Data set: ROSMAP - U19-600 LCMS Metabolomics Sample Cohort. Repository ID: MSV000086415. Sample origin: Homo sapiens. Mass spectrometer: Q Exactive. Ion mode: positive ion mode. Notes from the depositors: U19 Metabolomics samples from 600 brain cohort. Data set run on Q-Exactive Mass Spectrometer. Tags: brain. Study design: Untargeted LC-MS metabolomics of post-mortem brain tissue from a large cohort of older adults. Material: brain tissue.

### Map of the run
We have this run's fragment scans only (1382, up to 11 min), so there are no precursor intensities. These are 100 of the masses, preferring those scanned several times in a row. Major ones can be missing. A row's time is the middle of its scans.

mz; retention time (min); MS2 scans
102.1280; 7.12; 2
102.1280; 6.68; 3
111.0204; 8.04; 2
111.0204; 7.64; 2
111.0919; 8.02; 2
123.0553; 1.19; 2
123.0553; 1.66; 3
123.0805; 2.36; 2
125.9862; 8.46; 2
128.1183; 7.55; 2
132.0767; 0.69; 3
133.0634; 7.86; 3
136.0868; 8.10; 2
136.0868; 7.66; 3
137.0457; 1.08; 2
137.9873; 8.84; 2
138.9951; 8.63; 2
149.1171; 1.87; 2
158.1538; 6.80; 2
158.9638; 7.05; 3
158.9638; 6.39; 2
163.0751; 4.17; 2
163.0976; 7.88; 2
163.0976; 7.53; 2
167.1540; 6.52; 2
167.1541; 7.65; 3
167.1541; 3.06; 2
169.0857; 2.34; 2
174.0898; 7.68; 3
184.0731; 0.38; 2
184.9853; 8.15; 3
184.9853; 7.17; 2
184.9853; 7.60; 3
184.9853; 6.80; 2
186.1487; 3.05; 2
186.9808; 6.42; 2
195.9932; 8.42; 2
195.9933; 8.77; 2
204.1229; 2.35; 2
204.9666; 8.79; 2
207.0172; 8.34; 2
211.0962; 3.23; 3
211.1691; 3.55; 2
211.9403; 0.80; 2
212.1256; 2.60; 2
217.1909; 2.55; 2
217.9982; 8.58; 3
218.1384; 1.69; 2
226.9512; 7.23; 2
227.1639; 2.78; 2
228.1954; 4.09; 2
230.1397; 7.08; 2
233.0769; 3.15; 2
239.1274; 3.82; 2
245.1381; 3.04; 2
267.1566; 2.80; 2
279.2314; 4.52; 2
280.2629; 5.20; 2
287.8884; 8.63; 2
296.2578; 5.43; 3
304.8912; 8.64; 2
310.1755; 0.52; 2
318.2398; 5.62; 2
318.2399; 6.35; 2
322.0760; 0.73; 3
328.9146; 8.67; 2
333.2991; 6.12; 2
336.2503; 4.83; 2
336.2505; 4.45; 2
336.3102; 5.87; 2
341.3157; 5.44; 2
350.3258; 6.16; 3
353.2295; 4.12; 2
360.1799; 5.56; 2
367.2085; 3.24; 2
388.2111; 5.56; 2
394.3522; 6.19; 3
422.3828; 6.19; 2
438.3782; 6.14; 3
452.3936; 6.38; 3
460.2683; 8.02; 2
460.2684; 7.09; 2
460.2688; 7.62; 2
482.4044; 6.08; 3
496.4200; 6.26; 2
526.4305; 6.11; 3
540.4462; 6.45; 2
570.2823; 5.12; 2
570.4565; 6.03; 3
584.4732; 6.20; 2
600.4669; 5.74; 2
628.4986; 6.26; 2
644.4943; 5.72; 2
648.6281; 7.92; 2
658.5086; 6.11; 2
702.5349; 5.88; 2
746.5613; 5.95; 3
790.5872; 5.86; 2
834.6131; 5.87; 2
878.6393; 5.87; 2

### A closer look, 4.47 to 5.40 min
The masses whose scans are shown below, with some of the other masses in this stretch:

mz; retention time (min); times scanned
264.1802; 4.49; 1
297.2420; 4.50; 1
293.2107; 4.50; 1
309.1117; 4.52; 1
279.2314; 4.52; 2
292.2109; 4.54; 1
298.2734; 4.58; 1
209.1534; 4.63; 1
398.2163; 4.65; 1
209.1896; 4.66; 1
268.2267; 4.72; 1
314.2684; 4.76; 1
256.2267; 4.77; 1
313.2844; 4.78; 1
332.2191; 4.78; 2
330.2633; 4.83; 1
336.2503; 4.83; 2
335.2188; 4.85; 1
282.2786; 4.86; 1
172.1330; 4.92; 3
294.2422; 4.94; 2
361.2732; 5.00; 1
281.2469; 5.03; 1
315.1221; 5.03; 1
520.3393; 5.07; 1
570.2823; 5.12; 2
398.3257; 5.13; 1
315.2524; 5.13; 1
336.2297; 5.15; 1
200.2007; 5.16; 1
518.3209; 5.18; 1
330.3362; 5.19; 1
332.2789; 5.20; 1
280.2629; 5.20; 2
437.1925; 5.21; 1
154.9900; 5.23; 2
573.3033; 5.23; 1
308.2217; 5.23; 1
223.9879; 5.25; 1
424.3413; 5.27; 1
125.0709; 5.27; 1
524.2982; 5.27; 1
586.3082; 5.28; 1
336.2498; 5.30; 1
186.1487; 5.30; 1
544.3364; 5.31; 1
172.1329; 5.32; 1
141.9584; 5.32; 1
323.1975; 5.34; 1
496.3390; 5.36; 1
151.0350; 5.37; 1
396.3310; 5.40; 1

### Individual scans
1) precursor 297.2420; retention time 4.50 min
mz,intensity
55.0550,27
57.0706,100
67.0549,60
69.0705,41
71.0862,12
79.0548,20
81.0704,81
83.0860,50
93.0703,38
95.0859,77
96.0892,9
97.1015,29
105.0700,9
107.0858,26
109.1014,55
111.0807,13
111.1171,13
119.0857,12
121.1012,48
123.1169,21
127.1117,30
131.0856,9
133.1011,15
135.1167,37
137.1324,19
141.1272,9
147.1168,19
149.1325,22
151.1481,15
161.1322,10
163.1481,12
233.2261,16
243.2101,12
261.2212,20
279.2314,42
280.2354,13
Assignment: A weak lead: FA 18:1;O2, C18H34O4, [M+H-H2O]+. Confidence 0.54.
Peaks: 261.2212: C18H29O+ (2 H2O lost) | 233.2261: C17H29+ (CH2O2 + H2O lost) | 163.1481: C12H19+ | 161.1322: C12H17+ | 151.1481: C11H19+ | 149.1325: C11H17+ | 147.1168: C11H15+ | 141.1272: C9H17O+ | 137.1324: C10H17+ | 135.1167: C10H15+ | 133.1011: C10H13+ | 131.0856: C10H11+ | 127.1117: C8H15O+ | 123.1169: C9H15+ | 121.1012: C9H13+ | 119.0857: C9H11+ | 111.1171: C8H15+ | 111.0807: C7H11O+ | 109.1014: C8H13+ | 107.0858: C8H11+ | 105.0700: C8H9+ | 97.1015: C7H13+ | 95.0859: C7H11+ | 93.0703: C7H9+ | 83.0860: C6H11+ | 81.0704: C6H9+ | 79.0548: C6H7+ | 71.0862: C5H11+ | 69.0705: C5H9+ | 67.0549: C5H7+ | 57.0706: C4H9+ | 55.0550: C4H7+

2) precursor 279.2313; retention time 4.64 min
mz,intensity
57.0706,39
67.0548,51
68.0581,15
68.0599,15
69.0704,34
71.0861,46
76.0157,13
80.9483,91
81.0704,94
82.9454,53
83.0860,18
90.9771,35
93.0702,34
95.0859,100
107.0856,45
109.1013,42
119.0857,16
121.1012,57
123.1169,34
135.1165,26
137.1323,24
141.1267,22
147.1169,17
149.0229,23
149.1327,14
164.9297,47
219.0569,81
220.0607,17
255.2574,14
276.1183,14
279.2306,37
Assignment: Elutes with scan 1, and together they fit one molecule, C18H34O4, as [M+H-H2O]+ there and [M+H-2H2O]+ here. The ion is then C18H31O2+.
Peaks: 279.2306: C18H31O2+ precursor | 149.1327: C11H17+ | 147.1169: C11H15+ | 141.1267: C9H17O+ | 137.1323: C10H17+ | 135.1165: C10H15+ | 123.1169: C9H15+ | 121.1012: C9H13+ | 119.0857: C9H11+ | 109.1013: C8H13+ | 107.0856: C8H11+ | 95.0859: C7H11+ | 93.0702: C7H9+ | 83.0860: C6H11+ | 81.0704: C6H9+ | 71.0861: C5H11+ | 69.0704: C5H9+ | 67.0548: C5H7+ | 57.0706: C4H9+

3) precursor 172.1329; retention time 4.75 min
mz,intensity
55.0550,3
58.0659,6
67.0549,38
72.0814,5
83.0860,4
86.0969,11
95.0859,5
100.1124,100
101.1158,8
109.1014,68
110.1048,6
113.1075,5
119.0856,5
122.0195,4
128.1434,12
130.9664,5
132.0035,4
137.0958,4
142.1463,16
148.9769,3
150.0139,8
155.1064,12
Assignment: Ion formula C9H18NO2+; adduct and structure open. Possibly formed in the source. Confidence 1.00.
Peaks: 155.1064: C9H15O2+ (NH3 lost) | 137.0958: C9H13O+ (H2O + NH3 lost) | 119.0856: C9H11+ (2 H2O + NH3 lost) | 109.1014: C8H13+ (CH5NO2 lost) | 95.0859: C7H11+ (C2H7NO2 lost) | 67.0549: C5H7+

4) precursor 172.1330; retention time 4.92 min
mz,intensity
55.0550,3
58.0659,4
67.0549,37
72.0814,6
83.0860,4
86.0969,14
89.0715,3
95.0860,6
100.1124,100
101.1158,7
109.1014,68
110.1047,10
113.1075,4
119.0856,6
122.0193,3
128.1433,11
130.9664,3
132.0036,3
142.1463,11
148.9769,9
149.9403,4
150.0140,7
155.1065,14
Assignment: Ion formula C9H18NO2+; adduct and structure open. Confidence 1.00.
Peaks: 155.1065: C9H15O2+ (NH3 lost) | 119.0856: C9H11+ (2 H2O + NH3 lost) | 109.1014: C8H13+ (CH5NO2 lost) | 95.0860: C7H11+ (C2H7NO2 lost) | 83.0860: C6H11+ (C3H7NO2 lost) | 67.0549: C5H7+

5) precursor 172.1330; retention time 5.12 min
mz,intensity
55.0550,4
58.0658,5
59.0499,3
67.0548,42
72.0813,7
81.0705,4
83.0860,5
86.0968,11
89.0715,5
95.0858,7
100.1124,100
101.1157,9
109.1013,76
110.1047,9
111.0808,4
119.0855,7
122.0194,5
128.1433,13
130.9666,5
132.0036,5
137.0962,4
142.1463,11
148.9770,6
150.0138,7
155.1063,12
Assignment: Ion formula C9H18NO2+; adduct and structure open. Confidence 1.00.
Peaks: 155.1063: C9H15O2+ (NH3 lost) | 119.0855: C9H11+ (2 H2O + NH3 lost) | 109.1013: C8H13+ (CH5NO2 lost) | 95.0858: C7H11+ (C2H7NO2 lost) | 83.0860: C6H11+ (C3H7NO2 lost) | 81.0705: C6H9+ (C3H9NO2 lost) | 67.0548: C5H7+

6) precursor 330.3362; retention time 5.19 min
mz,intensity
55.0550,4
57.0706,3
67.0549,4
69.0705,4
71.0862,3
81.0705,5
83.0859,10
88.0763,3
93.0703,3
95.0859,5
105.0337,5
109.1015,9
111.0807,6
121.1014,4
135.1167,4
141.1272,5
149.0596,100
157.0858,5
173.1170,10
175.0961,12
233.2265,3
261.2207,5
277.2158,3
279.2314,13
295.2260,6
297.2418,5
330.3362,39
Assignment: Likely formula C20H40O2 ([M+NH4]+, ion C20H44NO2+).

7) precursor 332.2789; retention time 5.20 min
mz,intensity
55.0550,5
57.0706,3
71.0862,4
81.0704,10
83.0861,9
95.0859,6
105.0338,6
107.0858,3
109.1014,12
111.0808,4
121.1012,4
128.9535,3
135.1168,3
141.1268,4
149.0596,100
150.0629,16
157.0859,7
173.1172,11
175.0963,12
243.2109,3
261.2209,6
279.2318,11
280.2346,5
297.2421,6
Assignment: Likely formula C18H34O4 ([M+NH4]+, ion C18H38NO4+).

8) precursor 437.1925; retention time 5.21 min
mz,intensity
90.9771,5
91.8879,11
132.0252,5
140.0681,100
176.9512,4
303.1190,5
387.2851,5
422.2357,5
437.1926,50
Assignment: Ion formula probably C24H30NaO6+. Another ion of the same compound would help confirm this. Some main peaks are unassigned, so the spectrum may be mixed.

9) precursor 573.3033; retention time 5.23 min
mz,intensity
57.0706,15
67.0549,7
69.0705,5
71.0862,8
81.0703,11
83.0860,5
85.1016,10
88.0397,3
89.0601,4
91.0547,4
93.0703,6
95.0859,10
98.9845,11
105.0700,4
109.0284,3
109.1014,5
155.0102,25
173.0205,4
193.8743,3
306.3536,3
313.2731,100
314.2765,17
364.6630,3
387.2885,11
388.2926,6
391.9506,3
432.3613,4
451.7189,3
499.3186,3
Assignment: Ion formula C25H50O12P+; adduct and structure open.

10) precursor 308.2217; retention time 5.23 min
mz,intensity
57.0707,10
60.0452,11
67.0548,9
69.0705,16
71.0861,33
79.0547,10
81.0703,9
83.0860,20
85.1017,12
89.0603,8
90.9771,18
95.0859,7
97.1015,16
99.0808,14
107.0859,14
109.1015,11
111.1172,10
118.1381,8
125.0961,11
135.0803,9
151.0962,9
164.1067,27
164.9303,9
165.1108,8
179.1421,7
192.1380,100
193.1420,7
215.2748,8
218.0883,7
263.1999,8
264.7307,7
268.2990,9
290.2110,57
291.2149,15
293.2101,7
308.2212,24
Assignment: Likely formula C18H29NO3 ([M+H]+, ion C18H30NO3+). Confidence 0.90.
Peaks: 308.2212: C18H30NO3+ precursor | 290.2110: C18H28NO2+ (H2O lost) | 192.1380: C12H18NO+ | 164.1067: C10H14NO+ | 135.0803: C9H11O+ | 125.0961: C8H13O+ | 111.1172: C8H15+ | 109.1015: C8H13+ | 107.0859: C8H11+ | 99.0808: C6H11O+ | 97.1015: C7H13+ | 95.0859: C7H11+ | 85.1017: C6H13+ | 83.0860: C6H11+ | 81.0703: C6H9+ | 79.0547: C6H7+ | 71.0861: C5H11+ | 69.0705: C5H9+ | 67.0548: C5H7+ | 60.0452: C2H6NO+ | 57.0707: C4H9+

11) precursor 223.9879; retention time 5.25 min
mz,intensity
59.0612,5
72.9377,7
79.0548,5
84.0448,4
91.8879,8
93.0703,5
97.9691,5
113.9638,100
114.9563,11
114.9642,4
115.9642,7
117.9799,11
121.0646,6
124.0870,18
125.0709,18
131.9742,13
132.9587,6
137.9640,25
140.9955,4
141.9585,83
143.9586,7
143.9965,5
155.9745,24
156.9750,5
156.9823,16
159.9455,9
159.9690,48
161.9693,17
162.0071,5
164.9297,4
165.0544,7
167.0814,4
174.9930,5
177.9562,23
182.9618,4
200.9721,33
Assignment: Reads as inorganic or metal-containing ion. Confidence 0.80.

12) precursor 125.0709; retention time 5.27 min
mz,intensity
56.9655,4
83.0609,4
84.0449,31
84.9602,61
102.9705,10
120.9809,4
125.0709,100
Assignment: Ion formula probably C6H9N2O+.

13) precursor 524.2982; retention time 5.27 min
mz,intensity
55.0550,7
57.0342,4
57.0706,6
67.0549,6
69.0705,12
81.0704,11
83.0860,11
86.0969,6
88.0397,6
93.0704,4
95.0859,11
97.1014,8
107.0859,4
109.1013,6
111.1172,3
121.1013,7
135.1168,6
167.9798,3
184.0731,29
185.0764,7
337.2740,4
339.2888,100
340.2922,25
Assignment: Ion formula C24H47NO9P+; adduct and structure open.

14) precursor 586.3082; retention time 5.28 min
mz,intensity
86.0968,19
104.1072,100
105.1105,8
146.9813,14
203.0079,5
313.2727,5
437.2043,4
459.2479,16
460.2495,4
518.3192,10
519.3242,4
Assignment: Small ions: 104.1072 C5H14NO+, 86.0968 C5H12N+. Often a marker: 104.1072 (choline), 86.0968 (leucine or isoleucine immonium); isomers are possible. No formula scored well. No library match.

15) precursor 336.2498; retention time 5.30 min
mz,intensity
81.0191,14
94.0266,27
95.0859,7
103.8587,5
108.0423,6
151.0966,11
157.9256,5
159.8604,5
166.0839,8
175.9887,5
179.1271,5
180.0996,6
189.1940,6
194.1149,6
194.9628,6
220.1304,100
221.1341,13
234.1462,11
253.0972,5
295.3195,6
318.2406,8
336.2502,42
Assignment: Likely formula C18H35NO3 ([M+Na]+, ion C18H35NNaO3+). A better scan would help confirm this. Confidence 0.75.
Peaks: 336.2502: C18H35NNaO3+ precursor | 318.2406: C18H33NNaO2+ (H2O lost) | 234.1462: C12H21NNaO2+ | 220.1304: C11H19NNaO2+ | 194.1149: C9H17NNaO2+ | 180.0996: C8H15NNaO2+ | 166.0839: C7H13NNaO2+ | 108.0423: C4H7NNaO+ | 95.0859: C7H11+ | 94.0266: C3H5NNaO+

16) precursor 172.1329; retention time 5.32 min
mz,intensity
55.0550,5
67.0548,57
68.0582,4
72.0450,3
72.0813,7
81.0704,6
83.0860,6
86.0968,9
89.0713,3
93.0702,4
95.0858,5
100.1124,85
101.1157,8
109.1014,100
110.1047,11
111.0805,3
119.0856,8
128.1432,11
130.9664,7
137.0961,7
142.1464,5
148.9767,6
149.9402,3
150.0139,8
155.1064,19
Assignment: Ion formula C9H18NO2+; adduct and structure open. Confidence 1.00.
Peaks: 155.1064: C9H15O2+ (NH3 lost) | 137.0961: C9H13O+ (H2O + NH3 lost) | 119.0856: C9H11+ (2 H2O + NH3 lost) | 109.1014: C8H13+ (CH5NO2 lost) | 95.0858: C7H11+ (C2H7NO2 lost) | 93.0702: C7H9+ | 83.0860: C6H11+ (C3H7NO2 lost) | 81.0704: C6H9+ (C3H9NO2 lost) | 67.0548: C5H7+ | 55.0550: C4H7+

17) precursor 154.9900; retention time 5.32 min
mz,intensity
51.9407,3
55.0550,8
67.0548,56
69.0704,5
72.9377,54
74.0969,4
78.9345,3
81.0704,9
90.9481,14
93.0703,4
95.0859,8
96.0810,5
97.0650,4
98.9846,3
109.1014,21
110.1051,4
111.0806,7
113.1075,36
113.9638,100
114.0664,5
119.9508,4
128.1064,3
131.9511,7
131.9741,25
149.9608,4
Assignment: Reads as iron adduct ion (FeC4H7N2O+). Confidence 0.94.

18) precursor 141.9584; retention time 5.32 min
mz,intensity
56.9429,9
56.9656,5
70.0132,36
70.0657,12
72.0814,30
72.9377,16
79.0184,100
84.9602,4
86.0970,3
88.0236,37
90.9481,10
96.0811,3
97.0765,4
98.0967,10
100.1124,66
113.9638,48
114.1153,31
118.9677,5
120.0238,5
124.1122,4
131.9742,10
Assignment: Reads as iron adduct ion (FeC3H4NO2+). A better scan would help confirm this. Confidence 0.95.

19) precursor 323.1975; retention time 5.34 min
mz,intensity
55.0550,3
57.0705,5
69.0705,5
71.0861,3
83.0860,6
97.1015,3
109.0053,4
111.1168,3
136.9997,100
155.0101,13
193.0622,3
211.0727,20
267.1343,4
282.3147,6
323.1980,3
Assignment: Likely butyl 3-dibutoxyphosphorylpropanoate, CCCCOC(=O)CCP(=O)(OCCCC)OCCCC (C15H31O5P, [M+H]+). Confidence 0.71. Class: Organic phosphonic acids and derivatives.
Peaks: 323.1980: C15H32O5P+ precursor | 211.0727: C7H16O5P+ | 155.0101: C3H8O5P+ | 136.9997: C3H6O4P+ | 83.0860: C6H11+ | 69.0705: C5H9+ | 57.0705: C4H9+ (*CCCC)
Ranked candidates for C15H31O5P [M+H]+: butyl 3-dibutoxyphosphorylpropanoate, CCCCOC(=O)CCP(=O)(OCCCC)OCCCC (0.71) | other (0.29)

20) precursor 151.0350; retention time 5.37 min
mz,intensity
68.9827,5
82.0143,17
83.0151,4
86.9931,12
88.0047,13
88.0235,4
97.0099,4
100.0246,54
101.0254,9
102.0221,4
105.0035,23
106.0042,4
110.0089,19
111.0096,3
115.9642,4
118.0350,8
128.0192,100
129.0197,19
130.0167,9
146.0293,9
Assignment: Reads as magnesium adduct ion (MgC5H7N2O2+). Confidence 0.79.

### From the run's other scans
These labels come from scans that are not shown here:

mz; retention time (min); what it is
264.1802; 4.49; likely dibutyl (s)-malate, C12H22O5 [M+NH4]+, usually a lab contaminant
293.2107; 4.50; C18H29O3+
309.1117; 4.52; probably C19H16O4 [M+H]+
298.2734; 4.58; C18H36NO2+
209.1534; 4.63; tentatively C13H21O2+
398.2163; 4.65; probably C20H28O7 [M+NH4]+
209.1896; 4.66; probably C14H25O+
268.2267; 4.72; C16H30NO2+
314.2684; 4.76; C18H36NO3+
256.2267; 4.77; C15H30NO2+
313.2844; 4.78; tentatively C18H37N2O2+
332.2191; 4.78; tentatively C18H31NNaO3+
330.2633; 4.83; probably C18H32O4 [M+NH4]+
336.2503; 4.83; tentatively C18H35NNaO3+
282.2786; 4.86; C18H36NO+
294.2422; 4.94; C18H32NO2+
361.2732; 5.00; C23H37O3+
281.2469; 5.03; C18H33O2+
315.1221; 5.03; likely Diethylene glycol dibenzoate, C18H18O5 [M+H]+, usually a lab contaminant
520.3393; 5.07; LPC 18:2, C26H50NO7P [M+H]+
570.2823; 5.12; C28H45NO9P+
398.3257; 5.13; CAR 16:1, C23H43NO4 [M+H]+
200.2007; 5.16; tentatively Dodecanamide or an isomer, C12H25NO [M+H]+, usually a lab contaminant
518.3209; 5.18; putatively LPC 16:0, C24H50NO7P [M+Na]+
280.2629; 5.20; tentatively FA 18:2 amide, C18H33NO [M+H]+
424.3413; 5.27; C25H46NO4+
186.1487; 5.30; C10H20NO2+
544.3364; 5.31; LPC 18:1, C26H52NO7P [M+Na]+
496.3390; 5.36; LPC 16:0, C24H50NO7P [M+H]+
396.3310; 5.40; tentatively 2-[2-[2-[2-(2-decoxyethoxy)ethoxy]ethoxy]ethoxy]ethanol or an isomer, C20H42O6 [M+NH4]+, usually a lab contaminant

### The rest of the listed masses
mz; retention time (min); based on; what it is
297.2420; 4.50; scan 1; tentatively FA 18:1;O2, C18H34O4 [M+H-H2O]+
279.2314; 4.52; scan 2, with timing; probably [M+H-2H2O]+ of the molecule that gives 297.2420 (tentatively FA 18:1;O2)
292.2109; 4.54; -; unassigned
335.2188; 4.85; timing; probably [M+Na]+ of the molecule that gives 330.2633 (C18H32O4)
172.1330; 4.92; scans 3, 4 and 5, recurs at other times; C9H18NO2+ (perhaps background, or a peak's tail)
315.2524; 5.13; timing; probably [M+H]+ of the molecule that gives 332.2789 (C18H34O4)
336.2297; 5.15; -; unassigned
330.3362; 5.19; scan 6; probably C20H40O2 [M+NH4]+
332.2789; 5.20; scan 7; probably C18H34O4 [M+NH4]+
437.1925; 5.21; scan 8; tentatively C24H30NaO6+ (the spectrum may be mixed)
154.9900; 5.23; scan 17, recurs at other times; probably an iron adduct ion (perhaps background, or a peak's tail)
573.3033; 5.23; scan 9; probably C25H50O12P+
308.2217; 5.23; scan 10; probably C18H29NO3 [M+H]+
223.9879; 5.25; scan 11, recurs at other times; probably an inorganic or metal-containing ion (perhaps background, or a peak's tail)
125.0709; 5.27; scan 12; tentatively C6H9N2O+
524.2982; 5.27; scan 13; probably C24H47NO9P+
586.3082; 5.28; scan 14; unassigned
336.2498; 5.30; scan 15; probably C18H35NO3 [M+Na]+
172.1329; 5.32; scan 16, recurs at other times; C9H18NO2+ (perhaps background, or a peak's tail)
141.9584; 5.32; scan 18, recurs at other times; probably an iron adduct ion (perhaps background, or a peak's tail)
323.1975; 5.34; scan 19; likely butyl 3-dibutoxyphosphorylpropanoate, C15H31O5P [M+H]+, usually a lab contaminant
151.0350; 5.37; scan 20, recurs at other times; probably a magnesium adduct ion (perhaps background, or a peak's tail)

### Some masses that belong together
- At 4.50 min, 2 masses probably come from one molecule, tentatively FA 18:1;O2 (C18H34O4): 297.2420 [M+H-H2O]+ and 279.2314 [M+H-2H2O]+.
- At 4.83 min, 2 masses probably come from one molecule, C18H32O4: 330.2633 [M+NH4]+ and 335.2188 [M+Na]+.
- At 5.20 min, 2 masses probably come from one molecule, C18H34O4: 332.2789 [M+NH4]+ and 315.2524 [M+H]+.